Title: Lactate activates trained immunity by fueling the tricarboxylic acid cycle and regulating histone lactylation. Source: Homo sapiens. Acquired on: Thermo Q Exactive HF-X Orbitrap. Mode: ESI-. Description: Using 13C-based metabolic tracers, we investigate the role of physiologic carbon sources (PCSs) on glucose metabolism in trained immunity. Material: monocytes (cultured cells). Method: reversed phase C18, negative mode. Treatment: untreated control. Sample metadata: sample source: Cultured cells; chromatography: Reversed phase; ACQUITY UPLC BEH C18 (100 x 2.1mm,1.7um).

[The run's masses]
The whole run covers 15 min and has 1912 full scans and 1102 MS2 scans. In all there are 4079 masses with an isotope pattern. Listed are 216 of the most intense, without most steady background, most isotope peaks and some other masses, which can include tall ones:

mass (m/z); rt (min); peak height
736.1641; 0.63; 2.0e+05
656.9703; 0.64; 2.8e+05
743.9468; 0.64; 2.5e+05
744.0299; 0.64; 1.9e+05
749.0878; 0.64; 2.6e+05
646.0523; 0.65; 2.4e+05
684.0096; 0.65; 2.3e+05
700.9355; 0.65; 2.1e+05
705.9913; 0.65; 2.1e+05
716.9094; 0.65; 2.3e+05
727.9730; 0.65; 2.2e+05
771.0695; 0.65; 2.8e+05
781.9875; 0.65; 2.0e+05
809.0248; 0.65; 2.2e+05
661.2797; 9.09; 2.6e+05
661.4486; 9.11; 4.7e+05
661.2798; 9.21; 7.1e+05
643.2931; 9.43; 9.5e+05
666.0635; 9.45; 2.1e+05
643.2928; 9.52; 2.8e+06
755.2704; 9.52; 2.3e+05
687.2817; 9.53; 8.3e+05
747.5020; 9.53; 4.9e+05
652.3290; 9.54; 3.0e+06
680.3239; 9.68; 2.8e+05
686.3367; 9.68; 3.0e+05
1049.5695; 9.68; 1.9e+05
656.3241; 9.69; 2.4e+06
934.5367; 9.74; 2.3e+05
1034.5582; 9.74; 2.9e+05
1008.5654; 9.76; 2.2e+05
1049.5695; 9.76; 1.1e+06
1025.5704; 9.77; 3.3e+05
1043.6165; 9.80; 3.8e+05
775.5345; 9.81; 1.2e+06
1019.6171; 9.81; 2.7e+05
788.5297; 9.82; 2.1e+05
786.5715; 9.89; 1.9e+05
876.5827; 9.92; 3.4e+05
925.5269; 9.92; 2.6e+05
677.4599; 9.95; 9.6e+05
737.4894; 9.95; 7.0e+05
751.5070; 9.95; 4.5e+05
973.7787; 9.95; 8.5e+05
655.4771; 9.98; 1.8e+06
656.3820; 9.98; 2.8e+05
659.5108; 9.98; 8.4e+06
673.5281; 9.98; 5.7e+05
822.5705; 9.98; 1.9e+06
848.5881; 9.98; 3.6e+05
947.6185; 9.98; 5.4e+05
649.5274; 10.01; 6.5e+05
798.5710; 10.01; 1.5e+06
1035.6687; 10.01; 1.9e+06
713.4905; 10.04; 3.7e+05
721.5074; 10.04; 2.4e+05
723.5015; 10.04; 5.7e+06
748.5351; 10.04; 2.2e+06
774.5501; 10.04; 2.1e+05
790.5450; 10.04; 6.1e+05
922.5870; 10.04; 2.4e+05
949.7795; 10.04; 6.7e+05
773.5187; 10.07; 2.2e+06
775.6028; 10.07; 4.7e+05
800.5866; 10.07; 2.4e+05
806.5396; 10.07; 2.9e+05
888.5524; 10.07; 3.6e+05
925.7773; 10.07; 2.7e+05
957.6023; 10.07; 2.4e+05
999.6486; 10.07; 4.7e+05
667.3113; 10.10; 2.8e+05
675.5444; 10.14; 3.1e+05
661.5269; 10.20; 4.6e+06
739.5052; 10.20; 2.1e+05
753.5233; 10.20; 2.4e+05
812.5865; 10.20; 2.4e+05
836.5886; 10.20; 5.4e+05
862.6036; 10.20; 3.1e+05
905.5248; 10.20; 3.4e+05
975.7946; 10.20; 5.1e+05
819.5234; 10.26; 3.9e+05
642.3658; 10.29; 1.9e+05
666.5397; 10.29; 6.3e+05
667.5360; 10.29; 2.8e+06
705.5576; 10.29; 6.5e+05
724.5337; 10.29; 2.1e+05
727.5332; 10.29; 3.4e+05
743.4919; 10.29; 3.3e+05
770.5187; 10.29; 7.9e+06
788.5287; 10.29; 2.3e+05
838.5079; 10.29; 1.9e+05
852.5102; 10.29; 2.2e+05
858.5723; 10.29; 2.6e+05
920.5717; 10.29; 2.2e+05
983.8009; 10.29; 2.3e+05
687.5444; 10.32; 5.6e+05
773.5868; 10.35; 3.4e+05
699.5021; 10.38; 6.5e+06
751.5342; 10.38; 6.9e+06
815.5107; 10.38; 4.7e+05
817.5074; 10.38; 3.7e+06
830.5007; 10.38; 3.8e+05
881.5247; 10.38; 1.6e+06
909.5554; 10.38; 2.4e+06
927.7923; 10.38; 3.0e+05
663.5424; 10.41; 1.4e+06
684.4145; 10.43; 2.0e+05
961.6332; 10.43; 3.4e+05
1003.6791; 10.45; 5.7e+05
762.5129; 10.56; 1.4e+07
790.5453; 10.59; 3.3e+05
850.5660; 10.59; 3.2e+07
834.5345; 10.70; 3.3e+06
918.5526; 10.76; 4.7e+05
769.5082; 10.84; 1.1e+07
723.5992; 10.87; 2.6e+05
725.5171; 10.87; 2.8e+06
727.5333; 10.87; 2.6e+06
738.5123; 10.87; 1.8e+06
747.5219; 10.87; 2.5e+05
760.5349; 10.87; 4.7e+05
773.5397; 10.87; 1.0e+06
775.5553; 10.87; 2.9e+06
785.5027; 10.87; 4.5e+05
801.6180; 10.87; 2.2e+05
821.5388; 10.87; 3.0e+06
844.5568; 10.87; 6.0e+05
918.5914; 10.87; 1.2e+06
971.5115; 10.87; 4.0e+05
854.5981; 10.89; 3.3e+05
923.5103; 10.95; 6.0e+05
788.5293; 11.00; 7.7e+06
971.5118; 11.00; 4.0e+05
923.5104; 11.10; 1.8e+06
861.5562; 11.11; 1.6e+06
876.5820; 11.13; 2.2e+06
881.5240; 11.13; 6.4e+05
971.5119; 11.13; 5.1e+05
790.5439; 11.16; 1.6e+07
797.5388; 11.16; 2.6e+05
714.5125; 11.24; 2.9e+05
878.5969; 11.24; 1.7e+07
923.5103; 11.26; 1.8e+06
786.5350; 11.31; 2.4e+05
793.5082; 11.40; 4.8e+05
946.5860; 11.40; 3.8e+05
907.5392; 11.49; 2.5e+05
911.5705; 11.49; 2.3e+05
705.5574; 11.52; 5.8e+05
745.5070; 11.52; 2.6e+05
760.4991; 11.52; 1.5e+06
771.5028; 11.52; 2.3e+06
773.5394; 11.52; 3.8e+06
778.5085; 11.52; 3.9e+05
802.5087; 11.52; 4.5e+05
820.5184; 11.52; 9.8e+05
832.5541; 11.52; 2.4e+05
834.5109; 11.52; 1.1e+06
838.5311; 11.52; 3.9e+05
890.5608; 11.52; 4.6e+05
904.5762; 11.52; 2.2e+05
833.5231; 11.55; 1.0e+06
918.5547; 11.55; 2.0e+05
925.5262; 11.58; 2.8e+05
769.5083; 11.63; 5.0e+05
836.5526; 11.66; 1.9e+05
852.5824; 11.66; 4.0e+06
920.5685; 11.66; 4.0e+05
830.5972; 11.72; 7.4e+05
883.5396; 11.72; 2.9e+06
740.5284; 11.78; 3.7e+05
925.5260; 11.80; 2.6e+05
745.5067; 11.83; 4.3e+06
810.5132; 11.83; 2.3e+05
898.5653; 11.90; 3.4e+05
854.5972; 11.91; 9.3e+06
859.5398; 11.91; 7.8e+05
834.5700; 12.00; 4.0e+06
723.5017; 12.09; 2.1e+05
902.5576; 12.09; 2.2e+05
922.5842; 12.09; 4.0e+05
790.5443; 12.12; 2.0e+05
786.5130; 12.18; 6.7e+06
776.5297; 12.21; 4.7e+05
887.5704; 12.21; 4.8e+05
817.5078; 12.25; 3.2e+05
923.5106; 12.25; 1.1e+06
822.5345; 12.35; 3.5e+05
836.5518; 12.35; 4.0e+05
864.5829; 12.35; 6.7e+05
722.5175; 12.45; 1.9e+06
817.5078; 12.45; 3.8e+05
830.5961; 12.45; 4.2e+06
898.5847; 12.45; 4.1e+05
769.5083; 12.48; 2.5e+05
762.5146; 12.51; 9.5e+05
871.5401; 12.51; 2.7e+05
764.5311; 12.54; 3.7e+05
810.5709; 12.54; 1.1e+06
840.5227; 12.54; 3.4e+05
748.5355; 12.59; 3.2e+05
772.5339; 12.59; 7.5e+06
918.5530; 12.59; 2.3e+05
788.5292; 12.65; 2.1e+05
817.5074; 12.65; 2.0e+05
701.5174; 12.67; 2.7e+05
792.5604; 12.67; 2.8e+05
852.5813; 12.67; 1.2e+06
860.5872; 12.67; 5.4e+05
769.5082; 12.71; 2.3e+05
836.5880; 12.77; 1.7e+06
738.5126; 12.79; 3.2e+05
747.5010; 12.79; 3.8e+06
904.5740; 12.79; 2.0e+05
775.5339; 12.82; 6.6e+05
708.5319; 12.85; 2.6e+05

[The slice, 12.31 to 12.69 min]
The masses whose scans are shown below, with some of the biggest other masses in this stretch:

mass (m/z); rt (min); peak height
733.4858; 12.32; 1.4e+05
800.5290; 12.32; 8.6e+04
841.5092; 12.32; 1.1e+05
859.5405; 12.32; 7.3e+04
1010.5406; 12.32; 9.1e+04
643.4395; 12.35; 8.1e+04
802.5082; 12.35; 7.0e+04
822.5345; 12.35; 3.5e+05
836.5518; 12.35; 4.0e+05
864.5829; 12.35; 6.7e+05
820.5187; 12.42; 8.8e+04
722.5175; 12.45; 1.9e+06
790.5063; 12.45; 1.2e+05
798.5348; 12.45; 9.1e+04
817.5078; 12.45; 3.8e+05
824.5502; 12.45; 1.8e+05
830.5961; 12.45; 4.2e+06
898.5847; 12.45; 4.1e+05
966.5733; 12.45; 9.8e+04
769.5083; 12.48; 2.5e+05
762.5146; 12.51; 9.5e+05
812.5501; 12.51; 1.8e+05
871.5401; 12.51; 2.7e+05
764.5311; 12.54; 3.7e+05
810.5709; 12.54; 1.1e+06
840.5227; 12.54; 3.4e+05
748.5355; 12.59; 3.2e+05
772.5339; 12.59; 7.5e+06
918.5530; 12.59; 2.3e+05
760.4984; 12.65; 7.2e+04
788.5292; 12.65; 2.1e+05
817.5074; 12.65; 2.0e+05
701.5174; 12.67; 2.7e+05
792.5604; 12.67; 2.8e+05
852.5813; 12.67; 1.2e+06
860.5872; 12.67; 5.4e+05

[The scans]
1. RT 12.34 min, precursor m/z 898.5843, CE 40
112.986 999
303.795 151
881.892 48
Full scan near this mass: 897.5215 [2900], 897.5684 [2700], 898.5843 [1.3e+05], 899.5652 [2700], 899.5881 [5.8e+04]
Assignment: Ion formula C46H86NNaO12P-; adduct and structure open. This ion alone may not settle the call. (p = 0.98).
Fragment ions: 112.986 C2H2NaO4-

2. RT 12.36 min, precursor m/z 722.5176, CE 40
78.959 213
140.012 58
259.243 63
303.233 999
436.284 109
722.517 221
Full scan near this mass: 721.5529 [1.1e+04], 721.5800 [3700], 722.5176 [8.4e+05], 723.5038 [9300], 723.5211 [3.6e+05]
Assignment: Likely formula C41H74NO7P ([M-H]-, ion C41H73NO7P-). (p = 0.99). Class: Glycerophospholipids.
Fragment ions: 722.517 C41H73NO7P- precursor | 436.284 C21H43NO6P- | 303.233 C20H31O2- | 259.243 C19H31- | 140.012 C2H7NO4P- | 78.959 O3P-

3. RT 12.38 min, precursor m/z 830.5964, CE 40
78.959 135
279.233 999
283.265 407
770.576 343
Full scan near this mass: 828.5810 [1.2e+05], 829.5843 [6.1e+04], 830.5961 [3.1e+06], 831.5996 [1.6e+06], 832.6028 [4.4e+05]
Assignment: The fragments point to phosphatidylcholine: PC 18:0_18:2, C44H84NO8P, [M+HCOO]-. Chain lengths come from the fragments; sn-positions and double-bond positions are open.
Fragment ions: 283.265 C18H35O2- | 279.233 C18H31O2- | 78.959 O3P-

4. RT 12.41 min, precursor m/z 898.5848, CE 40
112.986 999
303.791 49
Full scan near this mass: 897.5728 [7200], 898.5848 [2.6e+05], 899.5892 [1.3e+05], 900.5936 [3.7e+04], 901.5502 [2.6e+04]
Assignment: Appears at about the same time as scan 3, and together they fit one molecule, C44H84NO8P, as [M+HCOO]- there and [M+HCOO+HCOONa]- here. The ion is then C46H86NNaO12P-.
Fragment ions: 112.986 C2H2NaO4-

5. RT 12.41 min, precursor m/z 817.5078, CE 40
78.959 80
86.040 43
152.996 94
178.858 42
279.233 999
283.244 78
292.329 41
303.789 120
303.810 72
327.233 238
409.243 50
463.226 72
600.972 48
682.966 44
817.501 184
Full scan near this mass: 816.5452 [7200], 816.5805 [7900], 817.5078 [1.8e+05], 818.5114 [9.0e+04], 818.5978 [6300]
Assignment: Lipid: PG 18:2_22:6 (C46H75O10P, [M-H]-).
Fragment ions: 817.501 C46H74O10P- precursor | 463.226 C25H36O6P- | 327.233 C22H31O2- | 283.244 C21H31- | 279.233 C18H31O2- | 152.996 C3H6O5P- | 78.959 O3P-

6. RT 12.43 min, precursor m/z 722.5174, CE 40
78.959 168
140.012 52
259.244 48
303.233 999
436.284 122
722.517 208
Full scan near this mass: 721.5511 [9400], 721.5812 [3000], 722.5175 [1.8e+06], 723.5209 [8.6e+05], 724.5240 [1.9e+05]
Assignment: Ion formula C41H73NO7P-; adduct and structure open. (p = 1.00). Class: Glycerophospholipids.
Fragment ions: 722.517 C41H73NO7P- precursor | 436.284 C21H43NO6P- | 303.233 C20H31O2- | 259.244 C19H31- | 140.012 C2H7NO4P- | 78.959 O3P-

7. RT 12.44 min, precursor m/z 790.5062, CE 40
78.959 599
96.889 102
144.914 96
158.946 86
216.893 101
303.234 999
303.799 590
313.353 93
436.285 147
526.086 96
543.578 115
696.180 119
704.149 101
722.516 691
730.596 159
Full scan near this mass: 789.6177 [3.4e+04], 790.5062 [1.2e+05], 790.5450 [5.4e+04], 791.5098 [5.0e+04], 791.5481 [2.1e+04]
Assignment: Appears at about the same time as scan 2, and together they fit one molecule, C41H74NO7P, as [M-H]- there and [M-H+HCOONa]- here. [M-H+HCOONa]- of PE O-36:5, C41H74NO7P. This ion alone may not settle the call. (p = 0.93).
Fragment ions: 722.516 C41H73NO7P- loss of CHNaO2 | 303.234 C20H31O2- | 158.946 C2HNaO5P- | 78.959 O3P-

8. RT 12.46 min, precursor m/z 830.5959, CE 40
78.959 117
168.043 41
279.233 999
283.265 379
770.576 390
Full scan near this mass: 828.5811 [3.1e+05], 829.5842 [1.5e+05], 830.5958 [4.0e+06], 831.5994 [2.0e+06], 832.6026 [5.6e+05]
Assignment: Fragments are those of a phosphatidylcholine. Mass fits PC 18:0_18:2, C44H84NO8P, as [M+HCOO]-.
Fragment ions: 770.576 C43H81NO8P- loss of C2H4O2 | 283.265 C18H35O2- | 279.233 C18H31O2- | 168.043 C4H11NO4P- | 78.959 O3P-

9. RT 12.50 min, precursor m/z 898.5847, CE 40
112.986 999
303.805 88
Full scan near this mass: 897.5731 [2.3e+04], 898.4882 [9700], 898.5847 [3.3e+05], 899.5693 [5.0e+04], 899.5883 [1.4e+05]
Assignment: Appears at about the same time as scan 3, and together they fit one molecule, C44H84NO8P, as [M+HCOO]- there and [M+HCOO+HCOONa]- here. The ion is then C46H86NNaO12P-.
Fragment ions: 112.986 C2H2NaO4-

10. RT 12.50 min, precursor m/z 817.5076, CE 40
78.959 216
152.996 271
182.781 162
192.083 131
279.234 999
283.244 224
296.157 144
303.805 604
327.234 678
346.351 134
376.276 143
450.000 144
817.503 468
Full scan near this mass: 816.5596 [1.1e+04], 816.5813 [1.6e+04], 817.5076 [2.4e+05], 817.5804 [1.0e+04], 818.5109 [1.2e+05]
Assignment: Fragments are those of a phosphatidylglycerol (or its isomer BMP). Mass fits PG 18:2_22:6, C46H75O10P, as [M-H]-. Double-bond positions are not determined.
Fragment ions: 817.503 C46H74O10P- precursor | 327.234 C22H31O2- | 296.157 C23H20-• | 283.244 C21H31- | 279.234 C18H31O2- | 152.996 C3H6O5P- | 78.959 O3P-

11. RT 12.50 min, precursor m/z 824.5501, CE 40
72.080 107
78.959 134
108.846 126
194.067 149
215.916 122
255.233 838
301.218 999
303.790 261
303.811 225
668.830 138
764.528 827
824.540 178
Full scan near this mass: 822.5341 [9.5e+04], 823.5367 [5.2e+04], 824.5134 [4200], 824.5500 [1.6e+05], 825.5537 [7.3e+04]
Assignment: [M+HCOO]- of PC 16:0_20:5, C44H78NO8P (rule-based lipid annotation).
Fragment ions: 824.540 C45H79NO10P- precursor | 764.528 C43H75NO8P- loss of C2H4O2 | 301.218 C20H29O2- | 255.233 C16H31O2- | 194.067 C6H12NO6- | 78.959 O3P-

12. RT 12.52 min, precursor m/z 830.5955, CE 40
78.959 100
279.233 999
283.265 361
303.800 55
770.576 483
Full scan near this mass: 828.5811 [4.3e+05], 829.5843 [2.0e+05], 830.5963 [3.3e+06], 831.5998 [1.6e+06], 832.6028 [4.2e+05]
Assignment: PC 18:0_18:2, C44H84NO8P, [M+HCOO]-; phosphatidylcholine by its class-specific fragments.
Fragment ions: 283.265 C18H35O2- | 279.233 C18H31O2- | 78.959 O3P-

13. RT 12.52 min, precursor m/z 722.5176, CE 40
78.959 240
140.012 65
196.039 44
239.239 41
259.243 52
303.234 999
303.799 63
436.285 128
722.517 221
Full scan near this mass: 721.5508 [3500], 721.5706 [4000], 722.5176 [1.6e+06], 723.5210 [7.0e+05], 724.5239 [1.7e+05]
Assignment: Appears at about the same time as scan 7, and together they fit one molecule, C41H74NO7P, as [M-H+HCOONa]- there and [M-H]- here. The ion is then C41H73NO7P-.
Fragment ions: 722.517 C41H73NO7P- precursor | 436.285 C21H43NO6P- | 303.234 C20H31O2- | 259.243 C19H31- | 239.239 C16H31O- | 196.039 C5H11NO5P- | 140.012 C2H7NO4P- | 78.959 O3P-

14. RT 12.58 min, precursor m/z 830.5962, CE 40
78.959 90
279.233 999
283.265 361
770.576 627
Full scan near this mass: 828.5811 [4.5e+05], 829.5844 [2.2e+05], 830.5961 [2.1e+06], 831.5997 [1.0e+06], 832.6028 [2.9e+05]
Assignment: [M+HCOO]- of PC 18:0_18:2, C44H84NO8P (rule-based lipid annotation).
Fragment ions: 283.265 C18H35O2- | 279.233 C18H31O2- | 78.959 O3P-

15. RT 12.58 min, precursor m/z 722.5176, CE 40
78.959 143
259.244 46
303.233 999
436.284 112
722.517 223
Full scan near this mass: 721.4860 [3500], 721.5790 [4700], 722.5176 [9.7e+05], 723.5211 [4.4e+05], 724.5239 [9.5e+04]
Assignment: Appears at about the same time as scan 7, and together they fit one molecule, C41H74NO7P, as [M-H+HCOONa]- there and [M-H]- here. The ion is then C41H73NO7P-.
Fragment ions: 722.517 C41H73NO7P- precursor | 436.284 C21H43NO6P- | 303.233 C20H31O2- | 259.244 C19H31- | 78.959 O3P-

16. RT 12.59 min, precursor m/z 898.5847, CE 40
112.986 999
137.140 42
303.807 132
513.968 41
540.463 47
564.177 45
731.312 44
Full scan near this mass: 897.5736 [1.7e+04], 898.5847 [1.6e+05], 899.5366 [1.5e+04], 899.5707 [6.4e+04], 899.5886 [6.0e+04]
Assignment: This mass peaks at the same time as that of scan 3, and the two masses fit one molecule, C44H84NO8P, as [M+HCOO]- there and [M+HCOO+HCOONa]- here. The ion is then C46H86NNaO12P-.
Fragment ions: 112.986 C2H2NaO4-

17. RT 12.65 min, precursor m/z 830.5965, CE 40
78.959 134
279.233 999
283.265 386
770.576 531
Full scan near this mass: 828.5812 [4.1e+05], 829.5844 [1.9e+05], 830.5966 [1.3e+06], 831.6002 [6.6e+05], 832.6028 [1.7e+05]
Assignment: Fragments are those of a phosphatidylcholine. Mass fits PC 18:0_18:2, C44H84NO8P, as [M+HCOO]-.
Fragment ions: 770.576 C43H81NO8P- loss of C2H4O2 | 283.265 C18H35O2- | 279.233 C18H31O2- | 78.959 O3P-

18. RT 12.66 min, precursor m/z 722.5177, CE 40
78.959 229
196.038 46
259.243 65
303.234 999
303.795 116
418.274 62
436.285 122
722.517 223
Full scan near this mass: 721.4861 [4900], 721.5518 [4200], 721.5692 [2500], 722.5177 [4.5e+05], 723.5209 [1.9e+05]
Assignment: This mass peaks at the same time as that of scan 7, and together they fit one molecule, C41H74NO7P, as [M-H+HCOONa]- there and [M-H]- here. That would make the ion C41H73NO7P-.
Fragment ions: 722.517 C41H73NO7P- precursor | 436.285 C21H43NO6P- | 418.274 C21H41NO5P- | 303.234 C20H31O2- | 259.243 C19H31- | 196.038 C5H11NO5P- | 78.959 O3P-

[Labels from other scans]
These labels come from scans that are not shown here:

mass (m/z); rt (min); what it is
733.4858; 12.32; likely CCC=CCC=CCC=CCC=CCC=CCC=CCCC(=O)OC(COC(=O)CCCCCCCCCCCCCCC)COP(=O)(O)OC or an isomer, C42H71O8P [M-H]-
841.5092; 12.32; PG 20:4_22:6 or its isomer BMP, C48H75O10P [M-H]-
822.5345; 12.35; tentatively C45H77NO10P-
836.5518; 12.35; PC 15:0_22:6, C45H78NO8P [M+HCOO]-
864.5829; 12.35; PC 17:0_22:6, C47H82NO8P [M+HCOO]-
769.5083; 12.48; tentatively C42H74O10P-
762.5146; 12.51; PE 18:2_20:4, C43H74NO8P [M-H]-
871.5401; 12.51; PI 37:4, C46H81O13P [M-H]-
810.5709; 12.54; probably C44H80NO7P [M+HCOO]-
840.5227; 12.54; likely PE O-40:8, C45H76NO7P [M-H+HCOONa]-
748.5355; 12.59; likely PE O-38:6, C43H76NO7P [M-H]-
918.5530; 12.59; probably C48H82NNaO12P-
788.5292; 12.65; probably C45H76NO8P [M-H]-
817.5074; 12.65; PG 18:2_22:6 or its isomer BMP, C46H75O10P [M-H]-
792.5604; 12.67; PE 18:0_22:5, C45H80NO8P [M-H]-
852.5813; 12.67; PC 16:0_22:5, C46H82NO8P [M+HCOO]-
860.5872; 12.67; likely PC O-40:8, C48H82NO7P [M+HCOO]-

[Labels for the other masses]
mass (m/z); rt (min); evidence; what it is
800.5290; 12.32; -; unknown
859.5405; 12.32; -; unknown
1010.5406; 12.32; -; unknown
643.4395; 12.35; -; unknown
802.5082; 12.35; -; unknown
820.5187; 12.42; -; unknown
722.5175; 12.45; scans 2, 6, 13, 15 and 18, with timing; probably [M-H]- of the molecule that gives 790.5063 (likely PE O-36:5)
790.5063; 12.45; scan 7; likely PE O-36:5, C41H74NO7P [M-H+HCOONa]-
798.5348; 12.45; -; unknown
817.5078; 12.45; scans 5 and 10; PG 18:2_22:6 or its isomer BMP, C46H75O10P [M-H]-
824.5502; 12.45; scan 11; PC 16:0_20:5, C44H78NO8P [M+HCOO]-
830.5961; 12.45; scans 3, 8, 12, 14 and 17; PC 18:0_18:2, C44H84NO8P [M+HCOO]-
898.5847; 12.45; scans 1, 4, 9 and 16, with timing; probably [M+HCOO+HCOONa]- of the molecule that gives 830.5961 (PC 18:0_18:2)
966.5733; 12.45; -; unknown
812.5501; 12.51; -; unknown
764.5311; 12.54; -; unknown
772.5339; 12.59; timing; probably [M-H]- of the molecule that gives 840.5227 (likely PE O-40:8)
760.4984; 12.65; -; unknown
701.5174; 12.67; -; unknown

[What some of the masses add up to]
- At 12.45 min, 2 masses probably come from one molecule, PC 18:0_18:2 (C44H84NO8P): 830.5961 [M+HCOO]- and 898.5847 [M+HCOO+HCOONa]-.
- At 12.45 min, 2 masses probably come from one molecule, likely PE O-36:5 (C41H74NO7P): 790.5063 [M-H+HCOONa]- and 722.5175 [M-H]-.
- At 12.54 min, 2 masses probably come from one molecule, likely PE O-40:8 (C45H76NO7P): 840.5227 [M-H+HCOONa]- and 772.5339 [M-H]-.